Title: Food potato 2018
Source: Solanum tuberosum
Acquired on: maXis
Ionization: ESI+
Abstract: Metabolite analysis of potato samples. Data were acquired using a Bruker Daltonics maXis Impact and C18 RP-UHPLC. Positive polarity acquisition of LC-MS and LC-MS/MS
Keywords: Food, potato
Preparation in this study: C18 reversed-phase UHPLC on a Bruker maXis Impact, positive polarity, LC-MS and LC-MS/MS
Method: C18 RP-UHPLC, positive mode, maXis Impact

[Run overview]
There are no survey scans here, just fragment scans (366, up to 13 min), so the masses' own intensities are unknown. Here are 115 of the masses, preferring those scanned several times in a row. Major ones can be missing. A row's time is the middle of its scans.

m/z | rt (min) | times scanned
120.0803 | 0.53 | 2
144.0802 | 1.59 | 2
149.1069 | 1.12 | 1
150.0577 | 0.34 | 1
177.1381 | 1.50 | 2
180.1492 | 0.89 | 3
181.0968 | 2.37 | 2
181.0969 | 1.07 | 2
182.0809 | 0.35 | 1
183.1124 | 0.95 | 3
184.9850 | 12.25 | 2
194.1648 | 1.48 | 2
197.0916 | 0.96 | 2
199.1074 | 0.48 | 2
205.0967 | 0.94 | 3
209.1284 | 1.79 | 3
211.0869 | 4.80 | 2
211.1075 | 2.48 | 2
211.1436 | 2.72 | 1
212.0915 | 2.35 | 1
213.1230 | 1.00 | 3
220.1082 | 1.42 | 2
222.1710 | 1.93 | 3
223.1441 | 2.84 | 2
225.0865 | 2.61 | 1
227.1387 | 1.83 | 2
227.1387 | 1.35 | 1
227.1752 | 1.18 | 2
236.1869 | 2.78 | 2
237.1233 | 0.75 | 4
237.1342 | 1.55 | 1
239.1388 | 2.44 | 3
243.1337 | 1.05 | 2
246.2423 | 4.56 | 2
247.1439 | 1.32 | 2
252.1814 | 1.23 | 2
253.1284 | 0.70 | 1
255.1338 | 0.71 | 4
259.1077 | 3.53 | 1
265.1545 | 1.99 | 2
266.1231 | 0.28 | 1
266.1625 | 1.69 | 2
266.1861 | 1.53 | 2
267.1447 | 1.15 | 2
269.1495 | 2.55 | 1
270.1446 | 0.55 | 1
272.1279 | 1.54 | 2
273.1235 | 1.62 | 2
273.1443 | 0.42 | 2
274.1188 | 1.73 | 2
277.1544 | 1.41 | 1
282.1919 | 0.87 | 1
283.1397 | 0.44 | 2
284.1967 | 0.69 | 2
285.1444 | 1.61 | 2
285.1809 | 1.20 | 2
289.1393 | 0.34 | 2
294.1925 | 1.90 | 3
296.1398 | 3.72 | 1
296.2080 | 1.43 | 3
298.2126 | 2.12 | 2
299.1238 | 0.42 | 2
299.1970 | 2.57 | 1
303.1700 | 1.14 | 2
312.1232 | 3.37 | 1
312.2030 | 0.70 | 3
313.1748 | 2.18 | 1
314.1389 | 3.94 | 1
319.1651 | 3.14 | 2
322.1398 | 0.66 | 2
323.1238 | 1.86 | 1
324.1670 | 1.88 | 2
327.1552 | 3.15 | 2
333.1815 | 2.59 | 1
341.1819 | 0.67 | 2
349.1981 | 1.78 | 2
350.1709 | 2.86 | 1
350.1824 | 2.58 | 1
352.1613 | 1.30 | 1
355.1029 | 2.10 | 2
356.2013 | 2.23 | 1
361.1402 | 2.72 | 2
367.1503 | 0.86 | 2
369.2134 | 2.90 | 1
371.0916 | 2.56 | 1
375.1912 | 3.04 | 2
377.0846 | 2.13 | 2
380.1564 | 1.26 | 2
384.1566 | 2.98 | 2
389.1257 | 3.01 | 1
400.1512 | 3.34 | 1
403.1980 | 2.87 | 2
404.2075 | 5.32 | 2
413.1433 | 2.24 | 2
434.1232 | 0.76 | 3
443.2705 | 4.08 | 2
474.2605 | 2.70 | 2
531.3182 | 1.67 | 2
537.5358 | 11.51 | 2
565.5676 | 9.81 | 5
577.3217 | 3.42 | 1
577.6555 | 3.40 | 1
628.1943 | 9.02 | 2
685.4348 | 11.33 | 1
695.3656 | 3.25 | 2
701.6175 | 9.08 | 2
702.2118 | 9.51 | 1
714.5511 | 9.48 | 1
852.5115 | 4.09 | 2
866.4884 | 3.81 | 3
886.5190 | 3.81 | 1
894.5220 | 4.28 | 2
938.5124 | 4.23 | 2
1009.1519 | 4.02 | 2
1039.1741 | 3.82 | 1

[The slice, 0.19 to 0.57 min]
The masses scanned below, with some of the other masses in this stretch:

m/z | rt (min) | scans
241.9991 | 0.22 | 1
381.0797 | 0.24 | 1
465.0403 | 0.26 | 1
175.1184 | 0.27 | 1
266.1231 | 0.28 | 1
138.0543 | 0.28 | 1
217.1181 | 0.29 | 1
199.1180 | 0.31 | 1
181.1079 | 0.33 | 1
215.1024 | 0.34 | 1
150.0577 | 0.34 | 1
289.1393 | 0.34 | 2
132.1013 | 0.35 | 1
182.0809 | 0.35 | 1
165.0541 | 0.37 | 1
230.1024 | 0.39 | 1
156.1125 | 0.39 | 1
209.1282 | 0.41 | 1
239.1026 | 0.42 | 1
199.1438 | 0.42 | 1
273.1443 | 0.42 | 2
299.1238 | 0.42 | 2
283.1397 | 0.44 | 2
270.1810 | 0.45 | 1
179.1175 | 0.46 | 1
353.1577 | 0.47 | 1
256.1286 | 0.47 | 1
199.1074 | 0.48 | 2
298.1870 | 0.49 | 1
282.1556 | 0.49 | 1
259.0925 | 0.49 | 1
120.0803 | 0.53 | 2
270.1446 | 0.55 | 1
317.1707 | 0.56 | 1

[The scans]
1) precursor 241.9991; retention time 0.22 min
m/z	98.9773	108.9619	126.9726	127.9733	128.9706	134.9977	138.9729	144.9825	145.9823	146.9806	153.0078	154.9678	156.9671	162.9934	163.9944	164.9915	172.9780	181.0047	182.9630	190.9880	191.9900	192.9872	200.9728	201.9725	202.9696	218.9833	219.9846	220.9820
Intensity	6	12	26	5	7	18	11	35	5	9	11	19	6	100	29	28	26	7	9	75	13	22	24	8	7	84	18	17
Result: Reads as inorganic or metal-containing ion.

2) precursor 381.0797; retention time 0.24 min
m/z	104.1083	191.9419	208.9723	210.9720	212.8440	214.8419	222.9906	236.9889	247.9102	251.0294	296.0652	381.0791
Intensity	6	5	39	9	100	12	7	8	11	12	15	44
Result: Reads as inorganic or metal-containing ion.

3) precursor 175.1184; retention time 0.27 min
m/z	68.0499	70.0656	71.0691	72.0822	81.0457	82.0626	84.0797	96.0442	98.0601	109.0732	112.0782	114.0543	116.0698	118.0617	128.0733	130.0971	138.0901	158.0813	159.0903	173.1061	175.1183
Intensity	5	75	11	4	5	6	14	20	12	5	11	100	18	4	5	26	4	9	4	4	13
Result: [M+H]+ of C6H14N4O2; best candidate, uncertain: Arginine, NC(N)=NCCCC(N)C(=O)O. Class: Carboxylic acids and derivatives.
Fragment ions: 68.0499 C4H6N+ (loss of C2H9N3O2); 70.0656 C4H8N+ (loss of C2H7N3O2); 81.0457 C4H5N2+; 84.0797 C5H10N+ (loss of CH5N3O2); 96.0442 C5H6NO+; 98.0601 C5H8NO+ (loss of CH7N3O); 114.0543 C5H8NO2+ (loss of CH7N3); 116.0698 C5H10NO2+ (loss of CH5N3); 118.0617 C3H8N3O2+ (loss of C3H7N); 130.0971 C5H12N3O+ (loss of CH3NO); 175.1183 C6H15N4O2+ (precursor)
Ranked candidates for C6H14N4O2 [M+H]+: Arginine, NC(N)=NCCCC(N)C(=O)O (0.64); 2-amino-5-(hydrazinylmethylideneamino)pentanoic acid, NNC=NCCCC(N)C(=O)O (0.08); something else (0.28)

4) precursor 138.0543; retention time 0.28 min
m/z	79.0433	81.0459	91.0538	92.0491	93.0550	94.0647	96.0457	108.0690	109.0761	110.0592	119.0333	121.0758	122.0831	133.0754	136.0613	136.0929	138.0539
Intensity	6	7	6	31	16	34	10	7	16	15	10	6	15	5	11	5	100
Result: The ion is C7H8NO2+. A better scan would help confirm this.

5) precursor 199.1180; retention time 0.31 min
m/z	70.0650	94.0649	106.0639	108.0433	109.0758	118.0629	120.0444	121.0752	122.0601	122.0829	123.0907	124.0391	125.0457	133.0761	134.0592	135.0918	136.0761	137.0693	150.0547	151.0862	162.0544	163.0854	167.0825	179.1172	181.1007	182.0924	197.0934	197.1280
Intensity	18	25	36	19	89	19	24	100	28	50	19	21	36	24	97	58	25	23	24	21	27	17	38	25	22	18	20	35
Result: Tentative composition C8H15N4O2+. This ion alone may not settle the call.
Fragment ions: 70.0650 C4H8N+ (loss of C4H7N3O2); 94.0649 C6H8N+ (loss of C2H7N3O2); 106.0639 C7H8N+ (loss of CH7N3O2); 108.0433 C6H6NO+ (loss of C2H9N3O); 109.0758 C6H9N2+ (loss of C2H6N2O2); 120.0444 C7H6NO+; 121.0752 C7H9N2+ (loss of CH6N2O2); 122.0601 C7H8NO+ (loss of CH7N3O); 122.0829 C7H10N2+•; 123.0907 C7H11N2+ (loss of CH4N2O2); 124.0391 C6H6NO2+ (loss of C2H9N3); 125.0457 C4H5N4O+ (loss of C4H10O); 137.0693 C7H9N2O+ (loss of CH6N2O); 182.0924 C8H12N3O2+ (loss of NH3)

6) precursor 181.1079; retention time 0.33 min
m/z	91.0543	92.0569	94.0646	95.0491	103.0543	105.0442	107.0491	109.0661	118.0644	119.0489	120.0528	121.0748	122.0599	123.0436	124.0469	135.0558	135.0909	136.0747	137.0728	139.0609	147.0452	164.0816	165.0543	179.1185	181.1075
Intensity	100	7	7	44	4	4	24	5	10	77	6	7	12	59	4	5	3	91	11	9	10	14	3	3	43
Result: Tentative composition C8H13N4O+.

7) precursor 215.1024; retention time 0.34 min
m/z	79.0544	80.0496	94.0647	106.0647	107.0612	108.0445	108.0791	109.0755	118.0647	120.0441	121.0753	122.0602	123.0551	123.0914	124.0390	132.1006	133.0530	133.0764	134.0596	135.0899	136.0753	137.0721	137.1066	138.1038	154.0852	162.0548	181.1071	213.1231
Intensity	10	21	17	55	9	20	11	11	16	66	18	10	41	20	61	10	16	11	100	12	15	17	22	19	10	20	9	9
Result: Ion C9H15N2O4+, likely [M+H]+ of C9H14N2O4; structure open.
Fragment ions: 79.0544 C6H7+ (loss of C3H8N2O4); 80.0496 C5H6N+ (loss of C4H9NO4); 94.0647 C6H8N+ (loss of C3H7NO4); 106.0647 C7H8N+ (loss of C2H7NO4); 107.0612 C6H7N2+ (loss of C3H8O4); 108.0445 C6H6NO+ (loss of C3H9NO3); 109.0755 C6H9N2+ (loss of C3H6O4); 118.0647 C8H8N+; 120.0441 C7H6NO+; 121.0753 C7H9N2+ (loss of C2H6O4); 122.0602 C7H8NO+ (loss of C2H7NO3); 123.0551 C6H7N2O+ (loss of C3H8O3); 123.0914 C7H11N2+ (loss of C2H4O4); 124.0390 C6H6NO2+ (loss of C3H9NO2); 132.1006 C6H14NO2+ (loss of C3HNO2); 133.0764 C8H9N2+; 134.0596 C8H8NO+; 136.0753 C8H10NO+ (loss of CH5NO3); 137.1066 C8H13N2+ (loss of CH2O4); 154.0852 C8H12NO2+ (loss of CH3NO2); 162.0548 C9H8NO2+ (loss of 2 H2O + NH3)

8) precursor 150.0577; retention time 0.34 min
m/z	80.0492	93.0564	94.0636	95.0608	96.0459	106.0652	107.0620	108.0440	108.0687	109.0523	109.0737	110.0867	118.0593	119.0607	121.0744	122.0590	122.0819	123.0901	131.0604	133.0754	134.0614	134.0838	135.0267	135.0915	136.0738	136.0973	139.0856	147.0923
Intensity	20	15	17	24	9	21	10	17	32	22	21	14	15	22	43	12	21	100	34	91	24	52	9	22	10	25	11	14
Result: Tentative composition C5H12NO2S+. A better scan would help confirm this. Some main peaks are unassigned, so the spectrum may be mixed.

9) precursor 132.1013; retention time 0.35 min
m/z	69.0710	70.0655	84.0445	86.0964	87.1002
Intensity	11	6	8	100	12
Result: [M+H]+ of C6H13NO2; a weak lead is Leucine, CC(C)CC(N)C(=O)O or something close to it. Class: Carboxylic acids and derivatives.
Fragment ions: 70.0655 C4H8N+ (loss of C2H6O2); 84.0445 C4H6NO+; 86.0964 C5H12N+ (loss of CH2O2)

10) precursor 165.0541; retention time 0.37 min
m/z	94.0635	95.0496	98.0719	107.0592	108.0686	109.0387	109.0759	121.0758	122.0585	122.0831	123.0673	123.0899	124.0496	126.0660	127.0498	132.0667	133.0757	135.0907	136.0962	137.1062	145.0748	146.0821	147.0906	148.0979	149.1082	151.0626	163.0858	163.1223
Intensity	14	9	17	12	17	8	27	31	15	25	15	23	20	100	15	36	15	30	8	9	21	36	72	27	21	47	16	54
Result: Tentative composition C9H9O3+. Some main peaks are unassigned, so the spectrum may be mixed.

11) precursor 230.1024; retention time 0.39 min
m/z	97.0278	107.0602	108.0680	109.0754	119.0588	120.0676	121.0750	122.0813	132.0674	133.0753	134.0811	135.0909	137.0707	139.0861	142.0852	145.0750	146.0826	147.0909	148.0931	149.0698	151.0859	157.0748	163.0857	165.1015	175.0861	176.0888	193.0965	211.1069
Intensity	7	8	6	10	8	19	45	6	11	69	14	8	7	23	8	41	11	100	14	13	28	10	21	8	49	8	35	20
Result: Tentative composition C10H16NO5+. This spectrum alone may not be enough to confirm it. Some main peaks are unassigned, so the spectrum may be mixed.

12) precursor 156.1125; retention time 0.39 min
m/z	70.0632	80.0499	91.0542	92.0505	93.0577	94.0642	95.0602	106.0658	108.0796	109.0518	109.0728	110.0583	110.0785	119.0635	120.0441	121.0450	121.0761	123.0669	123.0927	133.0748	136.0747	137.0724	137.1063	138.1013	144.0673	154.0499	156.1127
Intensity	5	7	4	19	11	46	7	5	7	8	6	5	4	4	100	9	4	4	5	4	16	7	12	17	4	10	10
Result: Mass differences fit H2O to 138.1013. Fragments with one fitting formula: 95.0602 C5H7N2+, 94.0642 C6H8N+, 80.0499 C5H6N+. No confident formula. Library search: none.

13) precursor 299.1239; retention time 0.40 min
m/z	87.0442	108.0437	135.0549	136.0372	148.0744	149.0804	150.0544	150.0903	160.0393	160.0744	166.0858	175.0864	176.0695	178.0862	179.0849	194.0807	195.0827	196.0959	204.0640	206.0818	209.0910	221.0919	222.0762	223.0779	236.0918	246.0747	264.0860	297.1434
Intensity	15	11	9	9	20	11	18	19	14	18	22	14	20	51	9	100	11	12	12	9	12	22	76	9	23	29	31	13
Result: Tentative composition C13H19N2O6+.
Fragment ions: 87.0442 C4H7O2+; 108.0437 C6H6NO+ (loss of C7H13NO5); 135.0549 C7H7N2O+ (loss of C6H12O5); 148.0744 C9H10NO+ (loss of C4H9NO5); 149.0804 C6H13O4+ (loss of C7H6N2O2); 150.0544 C8H8NO2+ (loss of C5H11NO4); 150.0903 C9H12NO+ (loss of C4H7NO5); 160.0393 C9H6NO2+; 160.0744 C10H10NO+ (loss of C3H9NO5); 166.0858 C9H12NO2+ (loss of C4H7NO4); 175.0864 C10H11N2O+ (loss of C3H8O5); 176.0695 C10H10NO2+ (loss of C3H9NO4); 178.0862 C10H12NO2+ (loss of C3H7NO4); 194.0807 C10H12NO3+ (loss of C3H7NO3); 196.0959 C10H14NO3+ (loss of C3H5NO3); 204.0640 C11H10NO3+; 206.0818 C11H12NO3+ (loss of C2H7NO3); 209.0910 C10H13N2O3+ (loss of C3H6O3); 221.0919 C11H13N2O3+ (loss of C2H6O3); 222.0762 C11H12NO4+ (loss of C2H7NO2); 236.0918 C12H14NO4+ (loss of CH5NO2); 246.0747 C13H12NO4+ (loss of 2 H2O + NH3); 264.0860 C13H14NO5+ (loss of H2O + NH3)

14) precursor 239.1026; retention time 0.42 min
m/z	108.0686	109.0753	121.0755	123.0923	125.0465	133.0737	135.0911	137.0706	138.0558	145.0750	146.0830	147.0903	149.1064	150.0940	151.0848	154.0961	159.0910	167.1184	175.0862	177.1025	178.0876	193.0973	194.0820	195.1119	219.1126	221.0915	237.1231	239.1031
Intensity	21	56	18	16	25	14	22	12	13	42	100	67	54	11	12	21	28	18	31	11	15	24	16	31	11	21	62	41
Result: The ion is C11H15N2O4+.
Fragment ions: 108.0686 C6H8N2+•; 109.0753 C6H9N2+ (loss of C5H6O4); 121.0755 C7H9N2+ (loss of C4H6O4); 123.0923 C7H11N2+ (loss of C4H4O4); 125.0465 C6H7NO2+•; 135.0911 C8H11N2+ (loss of C3H4O4); 137.0706 C7H9N2O+ (loss of C4H6O3); 145.0750 C9H9N2+ (loss of C2H6O4); 146.0830 C9H10N2+•; 147.0903 C9H11N2+ (loss of C2H4O4); 149.1064 C9H13N2+ (loss of C2H2O4); 159.0910 C10H11N2+ (loss of CH4O4); 167.1184 C9H15N2O+ (loss of C2O3); 175.0862 C10H11N2O+ (loss of CH2O2 + H2O); 177.1025 C10H13N2O+ (loss of CH2O3); 193.0973 C10H13N2O2+ (loss of CH2O2); 195.1119 C10H15N2O2+ (loss of CO2); 221.0915 C11H13N2O3+ (loss of H2O); 239.1031 C11H15N2O4+ (precursor)

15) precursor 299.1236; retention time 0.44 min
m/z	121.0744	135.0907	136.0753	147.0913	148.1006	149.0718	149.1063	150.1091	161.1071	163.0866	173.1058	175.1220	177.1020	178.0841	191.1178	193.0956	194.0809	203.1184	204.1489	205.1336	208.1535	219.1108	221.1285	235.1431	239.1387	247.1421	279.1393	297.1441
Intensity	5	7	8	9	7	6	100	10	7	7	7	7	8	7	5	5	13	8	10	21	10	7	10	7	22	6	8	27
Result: Tentative composition C13H19N2O6+. A better scan would help confirm this.
Fragment ions: 121.0744 C7H9N2+ (loss of C6H10O6); 135.0907 C8H11N2+ (loss of C5H8O6); 136.0753 C8H10NO+ (loss of C5H9NO5); 147.0913 C9H11N2+ (loss of C4H8O6); 149.1063 C9H13N2+ (loss of C4H6O6); 161.1071 C10H13N2+ (loss of C3H6O6); 163.0866 C9H11N2O+ (loss of C4H8O5); 173.1058 C11H13N2+ (loss of C2H6O6); 175.1220 C11H15N2+ (loss of C2H4O6); 177.1020 C10H13N2O+ (loss of C3H6O5); 191.1178 C11H15N2O+ (loss of C2H4O5); 193.0956 C10H13N2O2+ (loss of C3H6O4); 194.0809 C10H12NO3+ (loss of C3H7NO3); 203.1184 C12H15N2O+ (loss of CH4O5); 219.1108 C12H15N2O2+ (loss of CH4O4); 221.1285 C12H17N2O2+ (loss of CH2O4)

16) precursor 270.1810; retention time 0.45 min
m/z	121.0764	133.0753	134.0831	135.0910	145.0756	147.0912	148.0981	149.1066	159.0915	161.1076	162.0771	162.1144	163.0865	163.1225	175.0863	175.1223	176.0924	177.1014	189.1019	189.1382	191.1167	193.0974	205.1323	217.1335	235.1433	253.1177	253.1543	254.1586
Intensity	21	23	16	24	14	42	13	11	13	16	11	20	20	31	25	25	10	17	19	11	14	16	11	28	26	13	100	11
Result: Tentative composition C13H24N3O3+.
Fragment ions: 121.0764 C7H9N2+ (loss of C6H15NO3); 133.0753 C8H9N2+; 134.0831 C8H10N2+•; 135.0910 C8H11N2+ (loss of C5H13NO3); 145.0756 C9H9N2+; 147.0912 C9H11N2+; 148.0981 C9H12N2+•; 149.1066 C9H13N2+ (loss of C4H11NO3); 159.0915 C10H11N2+; 161.1076 C10H13N2+; 162.1144 C10H14N2+•; 163.1225 C10H15N2+ (loss of C3H9NO3); 175.0863 C10H11N2O+; 175.1223 C11H15N2+; 177.1014 C10H13N2O+; 189.1019 C11H13N2O+; 189.1382 C12H17N2+; 191.1167 C11H15N2O+; 193.0974 C10H13N2O2+; 205.1323 C12H17N2O+; 217.1335 C13H17N2O+ (loss of 2 H2O + NH3); 235.1433 C13H19N2O2+ (loss of H2O + NH3); 253.1543 C13H21N2O3+ (loss of NH3)

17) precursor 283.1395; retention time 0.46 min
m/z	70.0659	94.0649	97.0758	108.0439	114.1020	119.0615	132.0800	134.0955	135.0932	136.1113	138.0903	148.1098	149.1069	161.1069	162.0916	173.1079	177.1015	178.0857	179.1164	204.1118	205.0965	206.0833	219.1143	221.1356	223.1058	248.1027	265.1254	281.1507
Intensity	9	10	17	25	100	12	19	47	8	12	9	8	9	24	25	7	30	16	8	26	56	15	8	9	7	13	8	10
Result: Ion C12H19N4O4+, likely [M+H]+ of C12H18N4O4; structure open. Class: Carboxylic acids and derivatives. A better scan would help confirm this.
Fragment ions: 70.0659 C4H8N+; 94.0649 C6H8N+ (loss of C6H11N3O4); 97.0758 C5H9N2+ (loss of C7H10N2O4); 108.0439 C6H6NO+ (loss of C6H13N3O3); 114.1020 C5H12N3+ (loss of C7H7NO4); 132.0800 C9H10N+ (loss of C3H9N3O4); 134.0955 C9H12N+ (loss of C3H7N3O4); 136.1113 C9H14N+ (loss of C3H5N3O4); 138.0903 C8H12NO+ (loss of C4H7N3O3); 149.1069 C9H13N2+ (loss of C3H6N2O4); 161.1069 C10H13N2+ (loss of C2H6N2O4); 162.0916 C10H12NO+ (loss of C2H7N3O3); 173.1079 C11H13N2+ (loss of CH6N2O4); 177.1015 C10H13N2O+ (loss of C2H6N2O3); 178.0857 C10H12NO2+ (loss of C2H7N3O2); 179.1164 C10H15N2O+ (loss of C2H4N2O3); 204.1118 C11H14N3O+ (loss of CH5NO3); 205.0965 C11H13N2O2+ (loss of CH6N2O2); 223.1058 C11H15N2O3+ (loss of CH4N2O); 248.1027 C12H14N3O3+ (loss of H2O + NH3)

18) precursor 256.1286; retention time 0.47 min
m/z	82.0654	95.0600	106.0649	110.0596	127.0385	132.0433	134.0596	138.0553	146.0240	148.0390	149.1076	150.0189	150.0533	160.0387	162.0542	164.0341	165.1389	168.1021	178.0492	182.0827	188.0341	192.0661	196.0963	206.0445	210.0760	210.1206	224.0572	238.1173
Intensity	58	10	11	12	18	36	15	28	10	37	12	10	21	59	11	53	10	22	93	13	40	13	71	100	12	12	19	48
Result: Tentative composition C11H18N3O4+. This ion alone may not settle the call.
Fragment ions: 82.0654 C5H8N+ (loss of C6H10N2O4); 95.0600 C5H7N2+ (loss of C6H11NO4); 106.0649 C7H8N+ (loss of C4H10N2O4); 110.0596 C6H8NO+ (loss of C5H10N2O3); 127.0385 C6H7O3+ (loss of C5H11N3O); 132.0433 C8H6NO+; 134.0596 C8H8NO+ (loss of C3H10N2O3); 138.0553 C7H8NO2+ (loss of C4H10N2O2); 148.0390 C8H6NO2+; 149.1076 C9H13N2+ (loss of C2H5NO4); 150.0533 C8H8NO2+ (loss of C3H10N2O2); 160.0387 C9H6NO2+; 162.0542 C9H8NO2+; 164.0341 C8H6NO3+; 165.1389 C10H17N2+ (loss of CHNO4); 168.1021 C9H14NO2+ (loss of C2H4N2O2); 178.0492 C9H8NO3+; 192.0661 C10H10NO3+; 196.0963 C10H14NO3+ (loss of CH4N2O); 210.0760 C10H12NO4+ (loss of CH6N2); 238.1173 C11H16N3O3+ (loss of H2O)

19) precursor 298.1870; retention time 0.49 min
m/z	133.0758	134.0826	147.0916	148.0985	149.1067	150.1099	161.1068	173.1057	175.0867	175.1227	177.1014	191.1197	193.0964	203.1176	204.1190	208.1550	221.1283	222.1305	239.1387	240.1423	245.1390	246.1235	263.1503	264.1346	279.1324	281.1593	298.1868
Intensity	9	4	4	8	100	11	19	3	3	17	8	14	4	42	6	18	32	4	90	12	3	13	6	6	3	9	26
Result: Tentative composition C13H24N5O3+.
Fragment ions: 133.0758 C8H9N2+ (loss of C5H15N3O3); 147.0916 C9H11N2+ (loss of C4H13N3O3); 149.1067 C9H13N2+ (loss of C4H11N3O3); 161.1068 C10H13N2+ (loss of C3H11N3O3); 175.1227 C11H15N2+ (loss of C2H9N3O3); 177.1014 C10H13N2O+ (loss of C3H11N3O2); 203.1176 C12H15N2O+; 208.1550 C10H18N5+ (loss of C3H6O3); 221.1283 C12H17N2O2+ (loss of CH7N3O); 239.1387 C12H19N2O3+ (loss of CH5N3); 263.1503 C13H19N4O2+ (loss of H2O + NH3); 281.1593 C13H21N4O3+ (loss of NH3); 298.1868 C13H24N5O3+ (precursor)

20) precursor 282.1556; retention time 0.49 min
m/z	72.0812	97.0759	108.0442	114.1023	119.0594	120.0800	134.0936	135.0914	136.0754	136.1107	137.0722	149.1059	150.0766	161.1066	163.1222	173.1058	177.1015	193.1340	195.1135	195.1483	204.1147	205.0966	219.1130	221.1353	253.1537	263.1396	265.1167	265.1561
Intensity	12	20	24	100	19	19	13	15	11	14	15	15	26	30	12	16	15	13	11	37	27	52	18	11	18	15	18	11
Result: Fragments with one fitting formula: 163.1222 C10H15N2+, 161.1066 C10H13N2+, 120.0800 C8H10N+, 119.0594 C7H7N2+, 97.0759 C5H9N2+, 72.0812 C4H10N+. Candidate ion formulas, none certain: C12H20N5O3+ 0.18. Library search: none.

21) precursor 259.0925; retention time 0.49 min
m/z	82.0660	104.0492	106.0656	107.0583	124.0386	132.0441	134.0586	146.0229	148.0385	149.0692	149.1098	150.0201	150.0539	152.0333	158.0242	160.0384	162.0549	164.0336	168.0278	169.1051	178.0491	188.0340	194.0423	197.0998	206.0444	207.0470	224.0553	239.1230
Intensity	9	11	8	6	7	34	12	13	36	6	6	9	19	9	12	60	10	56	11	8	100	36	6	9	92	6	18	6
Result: The ion is C10H15N2O6+.
Fragment ions: 82.0660 C5H8N+ (loss of C5H7NO6); 104.0492 C7H6N+ (loss of C3H9NO6); 106.0656 C7H8N+ (loss of C3H7NO6); 124.0386 C6H6NO2+ (loss of C4H9NO4); 132.0441 C8H6NO+; 134.0586 C8H8NO+ (loss of C2H7NO5); 148.0385 C8H6NO2+; 149.0692 C8H9N2O+ (loss of C2H6O5); 150.0539 C8H8NO2+ (loss of C2H7NO4); 152.0333 C7H6NO3+ (loss of C3H9NO3); 160.0384 C9H6NO2+; 162.0549 C9H8NO2+; 164.0336 C8H6NO3+; 168.0278 C7H6NO4+ (loss of C3H9NO2); 178.0491 C9H8NO3+; 188.0340 C10H6NO3+; 206.0444 C10H8NO4+ (loss of 2 H2O + NH3); 224.0553 C10H10NO5+ (loss of H2O + NH3)

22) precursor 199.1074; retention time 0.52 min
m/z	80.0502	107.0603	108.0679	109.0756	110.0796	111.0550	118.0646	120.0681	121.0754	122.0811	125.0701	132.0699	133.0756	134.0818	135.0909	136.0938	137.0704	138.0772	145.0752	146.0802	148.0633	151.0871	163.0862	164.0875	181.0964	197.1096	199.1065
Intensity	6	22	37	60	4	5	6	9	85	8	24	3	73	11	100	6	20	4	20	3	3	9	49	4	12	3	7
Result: The ion is C9H15N2O3+.
Fragment ions: 80.0502 C5H6N+ (loss of C4H9NO3); 107.0603 C6H7N2+ (loss of C3H8O3); 108.0679 C6H8N2+•; 109.0756 C6H9N2+ (loss of C3H6O3); 111.0550 C5H7N2O+ (loss of C4H8O2); 118.0646 C8H8N+; 121.0754 C7H9N2+ (loss of C2H6O3); 125.0701 C6H9N2O+ (loss of C3H6O2); 133.0756 C8H9N2+; 135.0909 C8H11N2+ (loss of CH2O2 + H2O); 137.0704 C7H9N2O+ (loss of C2H6O2); 145.0752 C9H9N2+ (loss of 3 H2O); 151.0871 C8H11N2O+ (loss of CH4O2); 163.0862 C9H11N2O+ (loss of 2 H2O); 181.0964 C9H13N2O2+ (loss of H2O); 199.1065 C9H15N2O3+ (precursor)

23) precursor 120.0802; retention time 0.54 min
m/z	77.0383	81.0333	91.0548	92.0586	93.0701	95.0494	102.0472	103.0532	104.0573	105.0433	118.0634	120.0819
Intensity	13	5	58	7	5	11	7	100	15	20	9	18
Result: The ion is C8H10N+.
Fragment ions: 77.0383 C6H5+ (loss of C2H5N); 91.0548 C7H7+ (loss of CH3N); 93.0701 C7H9+ (loss of HCN); 103.0532 C8H7+ (loss of NH3)

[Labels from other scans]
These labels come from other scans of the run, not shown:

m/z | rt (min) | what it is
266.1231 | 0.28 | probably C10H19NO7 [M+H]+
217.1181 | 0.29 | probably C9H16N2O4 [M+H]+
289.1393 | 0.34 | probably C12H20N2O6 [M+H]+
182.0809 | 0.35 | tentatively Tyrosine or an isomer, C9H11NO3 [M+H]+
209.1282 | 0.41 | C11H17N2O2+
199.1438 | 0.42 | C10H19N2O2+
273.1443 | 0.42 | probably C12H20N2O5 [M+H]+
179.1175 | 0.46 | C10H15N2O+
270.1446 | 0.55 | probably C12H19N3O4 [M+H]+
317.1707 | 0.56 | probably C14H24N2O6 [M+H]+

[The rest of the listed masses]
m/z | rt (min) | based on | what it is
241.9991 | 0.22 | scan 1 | probably an inorganic or metal-containing ion
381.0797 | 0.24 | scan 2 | probably an inorganic or metal-containing ion
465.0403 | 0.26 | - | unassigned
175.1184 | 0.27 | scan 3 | tentatively Arginine, C6H14N4O2 [M+H]+
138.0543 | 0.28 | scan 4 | probably C7H8NO2+
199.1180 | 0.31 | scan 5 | tentatively C8H15N4O2+
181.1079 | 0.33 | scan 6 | tentatively C8H13N4O+
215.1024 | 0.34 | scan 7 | probably C9H14N2O4 [M+H]+
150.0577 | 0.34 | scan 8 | tentatively C5H12NO2S+ (the spectrum may be mixed)
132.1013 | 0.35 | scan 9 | tentatively Leucine or an isomer, C6H13NO2 [M+H]+
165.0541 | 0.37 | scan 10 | tentatively C9H9O3+ (the spectrum may be mixed)
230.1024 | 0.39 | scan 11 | tentatively C10H16NO5+ (the spectrum may be mixed)
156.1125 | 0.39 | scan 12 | unassigned
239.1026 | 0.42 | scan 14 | C11H15N2O4+
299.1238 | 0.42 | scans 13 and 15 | tentatively C13H19N2O6+
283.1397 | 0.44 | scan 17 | probably C12H18N4O4 [M+H]+
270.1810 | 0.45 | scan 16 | tentatively C13H24N3O3+
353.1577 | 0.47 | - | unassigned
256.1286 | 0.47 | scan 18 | tentatively C11H18N3O4+
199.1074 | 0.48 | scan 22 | C9H15N2O3+
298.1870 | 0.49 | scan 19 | tentatively C13H24N5O3+
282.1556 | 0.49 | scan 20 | unassigned
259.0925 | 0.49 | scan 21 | C10H15N2O6+
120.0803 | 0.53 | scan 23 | C8H10N+